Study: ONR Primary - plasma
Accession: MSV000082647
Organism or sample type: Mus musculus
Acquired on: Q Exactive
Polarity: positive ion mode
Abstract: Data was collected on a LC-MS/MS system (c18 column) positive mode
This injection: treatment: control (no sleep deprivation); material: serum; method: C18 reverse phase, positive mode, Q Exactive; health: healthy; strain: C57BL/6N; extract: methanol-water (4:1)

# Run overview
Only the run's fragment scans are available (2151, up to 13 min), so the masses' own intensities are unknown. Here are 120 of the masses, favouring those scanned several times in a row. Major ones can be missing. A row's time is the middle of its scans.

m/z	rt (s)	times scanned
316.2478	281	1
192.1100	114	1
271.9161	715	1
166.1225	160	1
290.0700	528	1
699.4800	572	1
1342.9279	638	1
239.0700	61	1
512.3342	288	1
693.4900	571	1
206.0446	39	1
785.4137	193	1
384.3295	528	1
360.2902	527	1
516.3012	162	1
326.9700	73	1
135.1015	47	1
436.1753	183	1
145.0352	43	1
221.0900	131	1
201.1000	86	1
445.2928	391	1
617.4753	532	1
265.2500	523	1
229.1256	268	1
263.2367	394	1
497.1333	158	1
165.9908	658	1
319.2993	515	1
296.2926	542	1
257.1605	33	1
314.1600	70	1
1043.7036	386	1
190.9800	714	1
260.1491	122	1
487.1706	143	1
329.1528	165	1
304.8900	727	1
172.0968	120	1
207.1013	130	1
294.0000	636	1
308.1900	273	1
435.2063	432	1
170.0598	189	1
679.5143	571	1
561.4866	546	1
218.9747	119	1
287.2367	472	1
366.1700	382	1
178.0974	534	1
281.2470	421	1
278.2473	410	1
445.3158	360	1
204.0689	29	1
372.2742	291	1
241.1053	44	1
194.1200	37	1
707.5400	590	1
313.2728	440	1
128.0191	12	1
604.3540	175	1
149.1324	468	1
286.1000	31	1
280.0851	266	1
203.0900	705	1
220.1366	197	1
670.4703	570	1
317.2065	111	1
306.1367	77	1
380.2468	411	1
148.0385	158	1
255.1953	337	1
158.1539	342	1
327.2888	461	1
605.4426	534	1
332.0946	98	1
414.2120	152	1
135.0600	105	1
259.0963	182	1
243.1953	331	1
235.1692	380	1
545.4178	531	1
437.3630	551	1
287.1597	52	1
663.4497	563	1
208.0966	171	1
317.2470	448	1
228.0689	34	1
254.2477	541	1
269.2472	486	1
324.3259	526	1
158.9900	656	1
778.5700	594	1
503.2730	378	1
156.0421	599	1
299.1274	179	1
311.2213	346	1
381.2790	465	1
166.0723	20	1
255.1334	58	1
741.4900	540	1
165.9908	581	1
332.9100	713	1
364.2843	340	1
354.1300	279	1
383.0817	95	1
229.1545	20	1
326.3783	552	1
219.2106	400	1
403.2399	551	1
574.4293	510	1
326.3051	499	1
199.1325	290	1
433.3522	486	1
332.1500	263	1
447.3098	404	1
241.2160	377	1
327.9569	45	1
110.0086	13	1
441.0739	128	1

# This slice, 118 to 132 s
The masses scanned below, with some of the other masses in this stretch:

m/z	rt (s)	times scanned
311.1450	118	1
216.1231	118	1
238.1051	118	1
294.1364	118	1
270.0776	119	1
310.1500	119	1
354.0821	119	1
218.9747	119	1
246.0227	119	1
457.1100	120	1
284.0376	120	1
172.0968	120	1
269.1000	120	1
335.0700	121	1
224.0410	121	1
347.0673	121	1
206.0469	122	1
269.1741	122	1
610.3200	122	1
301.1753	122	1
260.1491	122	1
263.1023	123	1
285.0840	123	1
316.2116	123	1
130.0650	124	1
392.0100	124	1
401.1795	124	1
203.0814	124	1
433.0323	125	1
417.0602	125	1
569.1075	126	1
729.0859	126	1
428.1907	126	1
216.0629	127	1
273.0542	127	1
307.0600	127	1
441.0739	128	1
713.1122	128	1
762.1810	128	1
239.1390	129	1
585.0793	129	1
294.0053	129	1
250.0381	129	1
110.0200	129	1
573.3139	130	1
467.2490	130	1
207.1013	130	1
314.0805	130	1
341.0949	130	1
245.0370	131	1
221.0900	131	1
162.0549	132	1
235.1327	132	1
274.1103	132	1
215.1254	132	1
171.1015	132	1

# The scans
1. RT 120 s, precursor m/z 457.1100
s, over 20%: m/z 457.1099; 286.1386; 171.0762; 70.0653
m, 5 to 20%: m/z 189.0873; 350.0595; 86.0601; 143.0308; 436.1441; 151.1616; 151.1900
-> Fragments with one fitting formula: 171.0762 C7H11N2O3+, 86.0601 C4H8NO+, 70.0653 C4H8N+. Often a marker: 70.0653 (proline immonium); isomers are possible. Formula: undetermined. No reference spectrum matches.

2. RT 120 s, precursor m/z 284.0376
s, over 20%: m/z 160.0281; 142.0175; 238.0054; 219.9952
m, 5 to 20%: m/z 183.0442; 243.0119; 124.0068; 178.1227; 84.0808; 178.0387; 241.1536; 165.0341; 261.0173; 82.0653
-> Fragments with one fitting formula: 82.0653 C5H8N+. Formula: undetermined. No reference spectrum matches.

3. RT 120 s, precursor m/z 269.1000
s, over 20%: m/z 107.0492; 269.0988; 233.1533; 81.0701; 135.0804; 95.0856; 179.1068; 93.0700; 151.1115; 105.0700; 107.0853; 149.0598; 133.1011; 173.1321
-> Fragments with one fitting formula: 151.1115 C10H15O+, 135.0804 C9H11O+, 133.1011 C10H13+, 107.0853 C8H11+, 107.0492 C7H7O+, 105.0700 C8H9+, 95.0856 C7H11+, 93.0700 C7H9+, 81.0701 C6H9+. Formula: undetermined. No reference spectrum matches.

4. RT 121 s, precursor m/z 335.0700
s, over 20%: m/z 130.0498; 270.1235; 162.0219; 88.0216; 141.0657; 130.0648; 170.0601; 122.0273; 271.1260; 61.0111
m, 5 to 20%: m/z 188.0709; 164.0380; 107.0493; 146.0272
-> Fragments with one fitting formula: 141.0657 C6H9N2O2+, 130.0648 C9H8N+, 130.0498 C5H8NO3+, 107.0493 C7H7O+. Often a marker: 130.0648 (indole methylene); isomers are possible. Formula: undetermined. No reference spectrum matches.

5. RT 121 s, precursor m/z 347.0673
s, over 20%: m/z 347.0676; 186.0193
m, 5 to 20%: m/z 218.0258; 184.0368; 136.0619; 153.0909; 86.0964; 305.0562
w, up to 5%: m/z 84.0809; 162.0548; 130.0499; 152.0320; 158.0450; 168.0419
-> Neutral losses: C2H2O to 305.0562, C5H7NO3 to 218.0258. Fragments with one fitting formula: 158.0450 C6H8NO4+, 136.0619 C5H6N5+, 130.0499 C5H8NO3+, 86.0964 C5H12N+, 84.0809 C5H10N+. Often a marker: 136.0619 (protonated adenine), 86.0964 (leucine or isoleucine immonium), 84.0809 (lysine or pipecolate immonium); isomers are possible. Formula: undetermined. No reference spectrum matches.

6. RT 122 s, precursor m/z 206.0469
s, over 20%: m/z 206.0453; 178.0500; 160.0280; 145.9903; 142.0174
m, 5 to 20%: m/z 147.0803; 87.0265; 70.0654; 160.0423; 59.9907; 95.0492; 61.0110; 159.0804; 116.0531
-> Neutral losses: CH2O2 to 160.0423. Fragments with one fitting formula: 95.0492 C6H7O+, 70.0654 C4H8N+. Formula: undetermined. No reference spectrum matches.

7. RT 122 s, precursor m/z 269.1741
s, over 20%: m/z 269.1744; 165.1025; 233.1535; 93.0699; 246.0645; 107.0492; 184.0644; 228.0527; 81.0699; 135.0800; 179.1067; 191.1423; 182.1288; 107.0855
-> Neutral losses: 2 H2O to 233.1535. Fragments with one fitting formula: 135.0800 C9H11O+, 107.0855 C8H11+, 107.0492 C7H7O+, 93.0699 C7H9+, 81.0699 C6H9+. Formula: undetermined. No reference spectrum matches.

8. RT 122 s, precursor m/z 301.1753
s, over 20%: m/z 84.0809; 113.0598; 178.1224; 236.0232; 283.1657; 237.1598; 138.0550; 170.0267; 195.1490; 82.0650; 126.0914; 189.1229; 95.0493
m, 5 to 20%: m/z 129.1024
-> Likely formula C14H24N2O5 ([M+H]+, ion C14H25N2O5+). Likely class: Carboxylic acids and derivatives.
Possible structures for C14H24N2O5 [M+H]+ (probability):
- CC(=O)CCCC(=O)NCCCCC(NC(C)=O)C(=O)O (in silico) (9%)
- CCC(=O)CCC(=O)NCCCCC(NC(C)=O)C(=O)O (in silico) (6%)
- not listed (85%)
Fragment ions:
- m/z 82.0650 C5H8N+
- m/z 84.0809 C5H10N+
- m/z 95.0493 C6H7O+
- m/z 113.0598 C6H9O2+ loss of C8H16N2O3
- m/z 126.0914 C7H12NO+ loss of C7H13NO4
- m/z 129.1024 C6H13N2O+ loss of C8H12O4
- m/z 138.0550 C7H8NO2+ loss of C7H17NO3
- m/z 178.1224 C11H16NO+ loss of C3H9NO4
- m/z 189.1229 C8H17N2O3+ loss of C6H8O2
- m/z 195.1490 C11H19N2O+ loss of C3H6O4
- m/z 237.1598 C13H21N2O2+ loss of CH2O2 + H2O
- m/z 283.1657 C14H23N2O4+ loss of H2O

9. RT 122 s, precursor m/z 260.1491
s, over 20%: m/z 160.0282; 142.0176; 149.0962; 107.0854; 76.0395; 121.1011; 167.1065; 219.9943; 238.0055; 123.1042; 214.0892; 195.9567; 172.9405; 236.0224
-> Best ion formula, uncertain: C12H22NO5+.
Fragment ions:
- m/z 76.0395 C2H6NO2+ loss of C10H16O3
- m/z 107.0854 C8H11+ loss of C4H11NO5
- m/z 121.1011 C9H13+ loss of C3H9NO5
- m/z 149.0962 C10H13O+
- m/z 167.1065 C10H15O2+ loss of C2H7NO3

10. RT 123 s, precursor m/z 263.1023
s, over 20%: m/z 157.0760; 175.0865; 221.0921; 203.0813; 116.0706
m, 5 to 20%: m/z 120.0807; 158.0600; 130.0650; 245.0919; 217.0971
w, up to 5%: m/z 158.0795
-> Likely formula C13H14N2O4 ([M+H]+, ion C13H15N2O4+). Likely class: Indoles and derivatives.
Possible structures for C13H14N2O4 [M+H]+ (probability):
- CC(=O)N1C(C(=O)O)CC2(O)c3ccccc3NC12 (40%)
- 2-acetamido-3-(2-oxo-1,3-dihydroindol-3-yl)propanoic acid, CC(=O)NC(CC1C(=O)Nc2ccccc21)C(=O)O (16%)
- not listed (44%)
Fragment ions:
- m/z 116.0706 C5H10NO2+ loss of C8H5NO2
- m/z 120.0807 C8H10N+ loss of C5H5NO4
- m/z 130.0650 C9H8N+ loss of C4H7NO4
- m/z 157.0760 C10H9N2+ loss of C3H6O4
- m/z 158.0600 C10H8NO+ loss of C3H7NO3
- m/z 175.0865 C10H11N2O+ loss of C3H4O3
- m/z 203.0813 C11H11N2O2+ loss of C2H4O2
- m/z 217.0971 C12H13N2O2+ loss of CH2O2
- m/z 221.0921 C11H13N2O3+ loss of C2H2O
- m/z 245.0919 C13H13N2O3+ loss of H2O

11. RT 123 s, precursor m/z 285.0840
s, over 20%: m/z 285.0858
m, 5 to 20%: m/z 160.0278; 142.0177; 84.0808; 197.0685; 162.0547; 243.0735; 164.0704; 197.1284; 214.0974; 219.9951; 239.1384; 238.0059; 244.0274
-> Elutes with scan 10, and together they fit one molecule, C13H14N2O4, as [M+H]+ there and [M+Na]+ here. So this ion is probably C13H14N2NaO4+.
Possible structures for C13H14N2O4 [M+Na]+ (probability):
- 2-acetamido-3-(5-hydroxy-1H-indol-3-yl)propanoic acid, CC(=O)NC(Cc1c[nH]c2ccc(O)cc12)C(=O)O (7%)
- CC(=O)NC(Cc1c[nH]c2cc(O)ccc12)C(=O)O (3%)
- not listed (90%)
Fragment ions:
- m/z 84.0808 C5H10N+
- m/z 162.0547 C9H8NO2+ loss of C4H6NNaO2
- m/z 164.0704 C9H10NO2+ loss of C4H4NNaO2
- m/z 197.0685 C10H10N2NaO+ loss of C3H4O3
- m/z 243.0735 C11H12N2NaO3+ loss of C2H2O
- m/z 285.0858 precursor

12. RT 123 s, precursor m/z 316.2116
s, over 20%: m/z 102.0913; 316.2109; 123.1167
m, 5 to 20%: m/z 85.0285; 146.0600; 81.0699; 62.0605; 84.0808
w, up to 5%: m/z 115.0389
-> Likely formula C16H29NO5 ([M+H]+, ion C16H30NO5+).
Possible structures for C16H29NO5 [M+H]+ (probability):
- CC1(C)CC(OC(=O)CCCC(=O)O)CC(C)(C)N1CCO (in silico) (5%)
- COC(=O)CCC(=O)OCCN1C(C)(C)CC(O)CC1(C)C (3%)
- COC(=O)CCC(=O)OC1CC(C)(C)N(CCO)C(C)(C)C1 (in silico) (3%)
- not listed (89%)
Fragment ions:
- m/z 62.0605 C2H8NO+
- m/z 81.0699 C6H9+
- m/z 84.0808 C5H10N+
- m/z 85.0285 C4H5O2+
- m/z 102.0913 C5H12NO+
- m/z 115.0389 C5H7O3+
- m/z 123.1167 C9H15+ loss of C7H15NO5
- m/z 146.0600 C9H8NO+
- m/z 316.2109 precursor

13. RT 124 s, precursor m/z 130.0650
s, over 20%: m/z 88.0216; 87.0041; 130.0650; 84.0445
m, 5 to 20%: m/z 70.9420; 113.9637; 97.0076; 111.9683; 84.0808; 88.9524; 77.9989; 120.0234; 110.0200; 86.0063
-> Best ion formula, uncertain: C9H8N+. Possibly formed in the source. Some main peaks are unassigned, so the spectrum may be mixed.

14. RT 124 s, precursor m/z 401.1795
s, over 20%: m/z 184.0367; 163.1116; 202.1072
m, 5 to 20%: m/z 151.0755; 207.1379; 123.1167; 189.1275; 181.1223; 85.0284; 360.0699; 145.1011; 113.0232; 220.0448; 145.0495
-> Fragments with one fitting formula: 163.1116 C11H15O+, 151.0755 C9H11O2+, 145.1011 C11H13+, 145.0495 C6H9O4+, 123.1167 C9H15+, 113.0232 C5H5O3+, 85.0284 C4H5O2+. Candidate ion formulas, none certain: C18H26N4NaO5+, score 0.14. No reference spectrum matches.

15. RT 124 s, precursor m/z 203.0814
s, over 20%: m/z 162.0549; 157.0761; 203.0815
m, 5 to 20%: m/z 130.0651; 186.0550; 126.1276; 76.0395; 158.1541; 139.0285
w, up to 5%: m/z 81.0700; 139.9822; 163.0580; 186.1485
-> Ion formula C11H11N2O2+; adduct and structure open.
Fragment ions:
- m/z 76.0395 C2H6NO2+ loss of C9H5N
- m/z 130.0651 C9H8N+ loss of C2H3NO2
- m/z 157.0761 C10H9N2+ loss of CH2O2
- m/z 162.0549 C9H8NO2+ loss of C2H3N
- m/z 186.0550 C11H8NO2+ loss of NH3
- m/z 203.0815 precursor

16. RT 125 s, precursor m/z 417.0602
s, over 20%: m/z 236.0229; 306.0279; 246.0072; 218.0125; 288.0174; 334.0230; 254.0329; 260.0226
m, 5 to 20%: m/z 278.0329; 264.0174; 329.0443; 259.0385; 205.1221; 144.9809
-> Neutral losses: C5H7NO3 to 288.0174. Candidate ion formulas, none certain: C15H17N2O10S+, score 0.15. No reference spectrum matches.

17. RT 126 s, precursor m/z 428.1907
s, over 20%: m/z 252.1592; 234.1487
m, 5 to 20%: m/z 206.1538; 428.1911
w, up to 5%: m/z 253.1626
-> Best ion formula, uncertain: C20H30NO9+.
Fragment ions:
- m/z 206.1538 C13H20NO+
- m/z 234.1487 C14H20NO2+ loss of C6H10O7
- m/z 252.1592 C14H22NO3+ loss of C6H8O6
- m/z 428.1911 precursor

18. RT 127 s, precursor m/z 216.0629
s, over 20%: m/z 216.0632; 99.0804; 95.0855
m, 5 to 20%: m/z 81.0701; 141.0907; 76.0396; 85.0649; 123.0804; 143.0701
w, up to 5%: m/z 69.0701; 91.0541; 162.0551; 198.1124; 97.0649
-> Ion formula C10H11NNaO3+; adduct and structure open. Likely class: Carboxylic acids and derivatives. Another ion of the same compound would help confirm this.
Fragment ions:
- m/z 69.0701 C5H9+ loss of C5H2NNaO3
- m/z 76.0396 C2H6NO2+ loss of C8H5NaO
- m/z 81.0701 C6H9+ loss of C4H2NNaO3
- m/z 85.0649 C5H9O+ loss of C5H2NNaO2
- m/z 91.0541 C7H7+ loss of C3H4NNaO3
- m/z 95.0855 C7H11+ loss of C3NNaO3
- m/z 97.0649 C6H9O+ loss of C4H2NNaO2
- m/z 123.0804 C8H11O+ loss of C2NNaO2
- m/z 162.0551 C9H8NO2+ loss of CH3NaO
- m/z 216.0632 precursor

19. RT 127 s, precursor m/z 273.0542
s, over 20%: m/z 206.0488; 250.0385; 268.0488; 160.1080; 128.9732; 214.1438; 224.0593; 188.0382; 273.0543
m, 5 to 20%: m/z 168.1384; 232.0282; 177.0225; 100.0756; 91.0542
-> Reads as calcium adduct ion (CaC12H13N2O3+).

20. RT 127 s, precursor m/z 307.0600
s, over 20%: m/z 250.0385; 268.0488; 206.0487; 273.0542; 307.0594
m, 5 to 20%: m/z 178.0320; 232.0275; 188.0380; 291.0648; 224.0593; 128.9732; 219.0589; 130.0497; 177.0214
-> Reads as calcium adduct ion (CaC12H15N2O5+).

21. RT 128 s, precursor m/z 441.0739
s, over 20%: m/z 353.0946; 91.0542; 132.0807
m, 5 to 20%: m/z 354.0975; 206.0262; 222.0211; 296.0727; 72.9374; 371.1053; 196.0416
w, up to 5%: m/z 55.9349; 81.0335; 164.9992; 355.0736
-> Fragments with one fitting formula: 132.0807 C9H10N+, 91.0542 C7H7+. Often a marker: 91.0542 (benzyl or tropylium); isomers are possible. Formula: undetermined. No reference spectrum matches.

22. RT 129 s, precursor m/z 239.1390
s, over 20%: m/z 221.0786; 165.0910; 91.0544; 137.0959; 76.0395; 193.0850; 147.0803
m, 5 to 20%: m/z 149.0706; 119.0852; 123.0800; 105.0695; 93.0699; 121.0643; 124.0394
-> Best ion formula, uncertain: C12H19N2O3+. The call may need more than this one scan.
Possible structures for C12H15NO3 [M+NH4]+ (probability):
- Carbofuran, CNC(=O)Oc1cccc2c1OC(C)(C)C2 (23%)
- not listed (77%)
Fragment ions:
- m/z 76.0395 C2H6NO2+ loss of C10H13NO
- m/z 91.0544 C7H7+ loss of C5H12N2O3
- m/z 93.0699 C7H9+ loss of C5H10N2O3
- m/z 105.0695 C8H9+ loss of C4H10N2O3
- m/z 119.0852 C9H11+ loss of C3H8N2O3
- m/z 121.0643 C8H9O+ loss of C4H10N2O2
- m/z 123.0800 C8H11O+ loss of C4H8N2O2
- m/z 124.0394 C6H6NO2+ loss of C6H13NO
- m/z 137.0959 C9H13O+ loss of C3H6N2O2
- m/z 147.0803 C10H11O+ loss of C2H8N2O2
- m/z 149.0706 C8H9N2O+ loss of C4H10O2
- m/z 165.0910 C10H13O2+ loss of C2H6N2O
- m/z 193.0850 C11H13O3+ loss of CH6N2

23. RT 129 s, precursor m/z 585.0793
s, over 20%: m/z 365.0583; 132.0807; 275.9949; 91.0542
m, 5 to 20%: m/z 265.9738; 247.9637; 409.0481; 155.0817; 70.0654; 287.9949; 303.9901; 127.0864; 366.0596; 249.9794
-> Neutral losses: C6H8O6 to 409.0481. Fragments with one fitting formula: 155.0817 C7H11N2O2+, 132.0807 C9H10N+, 127.0864 C6H11N2O+, 91.0542 C7H7+, 70.0654 C4H8N+. Often a marker: 91.0542 (benzyl or tropylium); isomers are possible. Formula: undetermined. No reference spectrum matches.

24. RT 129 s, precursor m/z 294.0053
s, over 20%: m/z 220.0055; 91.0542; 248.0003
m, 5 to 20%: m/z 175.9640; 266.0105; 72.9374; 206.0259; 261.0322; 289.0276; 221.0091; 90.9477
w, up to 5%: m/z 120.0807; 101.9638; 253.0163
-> Neutral losses: CO to 266.0105, CH2O2 to 248.0003, C2H2O3 to 220.0055. Fragments with one fitting formula: 91.0542 C7H7+. Often a marker: 91.0542 (benzyl or tropylium); isomers are possible. Formula: undetermined. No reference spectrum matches.

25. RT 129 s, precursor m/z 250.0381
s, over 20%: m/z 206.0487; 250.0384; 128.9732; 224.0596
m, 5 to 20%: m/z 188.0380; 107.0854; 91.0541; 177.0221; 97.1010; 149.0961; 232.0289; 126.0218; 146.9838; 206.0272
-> Reads as calcium adduct ion (CaC10H12NO4+).

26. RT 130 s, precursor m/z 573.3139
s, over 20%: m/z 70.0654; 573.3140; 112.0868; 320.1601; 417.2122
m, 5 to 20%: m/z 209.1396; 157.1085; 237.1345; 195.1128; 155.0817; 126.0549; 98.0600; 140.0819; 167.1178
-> [M+H]+ of C27H40N8O6; a weak lead is NC(N)=NCCCC(N)C(=O)N1CCCC1C(=O)N1CCCC1C(=O)NCC(=O)NC(Cc1ccccc1)C(=O)O or something close to it. Likely class: Polypeptides.
Fragment ions:
- m/z 70.0654 C4H8N+
- m/z 98.0600 C5H8NO+
- m/z 112.0868 C5H10N3+
- m/z 126.0549 C6H8NO2+
- m/z 140.0819 C6H10N3O+
- m/z 155.0817 C7H11N2O2+
- m/z 157.1085 C6H13N4O+
- m/z 167.1178 C9H15N2O+
- m/z 195.1128 C10H15N2O2+
- m/z 209.1396 C10H17N4O+
- m/z 237.1345 C11H17N4O2+
- m/z 320.1601 C16H22N3O4+
- m/z 417.2122 C21H29N4O5+ loss of C6H12N4O
- m/z 573.3140 precursor

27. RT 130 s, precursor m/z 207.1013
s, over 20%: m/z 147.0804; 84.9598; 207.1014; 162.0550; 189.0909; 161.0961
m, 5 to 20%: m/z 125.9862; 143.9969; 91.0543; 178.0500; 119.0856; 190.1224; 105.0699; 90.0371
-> Best ion formula, uncertain: C12H15O3+.
Possible structures for C12H14O3 [M+H]+ (probability):
- CC(=O)C=CC=CC=CC1CCC(=O)O1 (in silico) (8%)
- 1,3a,4,6,7,8a,9,9a-octahydroazuleno[6,7-b]furan-2,8-dione, O=C1CC2CC3C(=O)CCC3=CCC2O1 (7%)
- 3a,4,5,6,9,10-hexahydro-1H-benzo[d][1]benzofuran-2,8-dione, O=C1C=C2CCCC3OC(=O)CC23CC1 (3%)
- not listed (82%)
Fragment ions:
- m/z 91.0543 C7H7+ loss of C5H8O3
- m/z 105.0699 C8H9+ loss of C4H6O3
- m/z 119.0856 C9H11+ loss of C3H4O3
- m/z 147.0804 C10H11O+ loss of C2H4O2
- m/z 161.0961 C11H13O+ loss of CH2O2
- m/z 189.0909 C12H13O2+ loss of H2O
- m/z 207.1014 precursor

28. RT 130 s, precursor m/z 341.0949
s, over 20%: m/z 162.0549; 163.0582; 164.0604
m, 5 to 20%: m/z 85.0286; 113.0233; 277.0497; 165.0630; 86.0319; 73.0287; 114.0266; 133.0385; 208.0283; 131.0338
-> Fragments with one fitting formula: 131.0338 C5H7O4+, 113.0233 C5H5O3+, 85.0286 C4H5O2+, 73.0287 C3H5O2+. Formula: undetermined. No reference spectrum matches.

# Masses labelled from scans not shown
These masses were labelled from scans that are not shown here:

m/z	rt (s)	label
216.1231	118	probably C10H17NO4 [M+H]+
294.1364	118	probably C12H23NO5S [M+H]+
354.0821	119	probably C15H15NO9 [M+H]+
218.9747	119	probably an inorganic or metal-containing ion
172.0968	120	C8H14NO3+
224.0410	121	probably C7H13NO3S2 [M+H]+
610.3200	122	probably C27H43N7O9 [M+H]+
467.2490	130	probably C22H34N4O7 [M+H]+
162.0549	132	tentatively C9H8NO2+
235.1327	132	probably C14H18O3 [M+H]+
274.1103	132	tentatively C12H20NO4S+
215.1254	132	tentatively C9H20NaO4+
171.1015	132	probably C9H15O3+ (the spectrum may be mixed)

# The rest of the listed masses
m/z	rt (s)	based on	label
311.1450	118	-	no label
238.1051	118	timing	probably [M+Na]+ of the molecule that gives 216.1231 (C10H17NO4)
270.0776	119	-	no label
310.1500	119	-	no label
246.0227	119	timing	probably [M+Na]+ of the molecule that gives 224.0410 (C7H13NO3S2)
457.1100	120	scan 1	no label
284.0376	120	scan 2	no label
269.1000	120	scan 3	no label
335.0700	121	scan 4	no label
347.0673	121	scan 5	no label
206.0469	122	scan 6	no label
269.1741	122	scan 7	no label
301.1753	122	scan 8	probably C14H24N2O5 [M+H]+
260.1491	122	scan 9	tentatively C12H22NO5+
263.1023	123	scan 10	probably C13H14N2O4 [M+H]+
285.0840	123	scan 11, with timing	probably [M+Na]+ of the molecule that gives 263.1023 (C13H14N2O4)
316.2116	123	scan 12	probably C16H29NO5 [M+H]+
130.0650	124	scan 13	tentatively C9H8N+ (the spectrum may be mixed)
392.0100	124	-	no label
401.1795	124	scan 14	no label
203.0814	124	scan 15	C11H11N2O2+
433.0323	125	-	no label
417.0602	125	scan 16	no label
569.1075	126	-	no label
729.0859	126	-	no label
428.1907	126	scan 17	tentatively C20H30NO9+
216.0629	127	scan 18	probably C10H11NNaO3+
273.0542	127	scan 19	probably a calcium adduct ion
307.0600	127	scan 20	probably a calcium adduct ion
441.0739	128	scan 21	no label
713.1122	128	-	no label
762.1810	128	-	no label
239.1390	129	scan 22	tentatively C12H19N2O3+
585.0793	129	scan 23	no label
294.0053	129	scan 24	no label
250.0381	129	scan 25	probably a calcium adduct ion
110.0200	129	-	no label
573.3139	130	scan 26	tentatively NC(N)=NCCCC(N)C(=O)N1CCCC1C(=O)N1CCCC1C(=O)NCC(=O)NC(Cc1ccccc1)C(=O)O or an isomer, C27H40N8O6 [M+H]+
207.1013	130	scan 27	tentatively C12H15O3+
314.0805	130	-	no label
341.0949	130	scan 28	no label
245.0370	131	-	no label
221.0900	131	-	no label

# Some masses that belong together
- At 118 s, 2 masses probably come from one molecule, C10H17NO4: 216.1231 [M+H]+ and 238.1051 [M+Na]+.
- At 121 s, 2 masses probably come from one molecule, C7H13NO3S2: 224.0410 [M+H]+ and 246.0227 [M+Na]+.
- At 123 s, 2 masses probably come from one molecule, C13H14N2O4: 263.1023 [M+H]+ and 285.0840 [M+Na]+.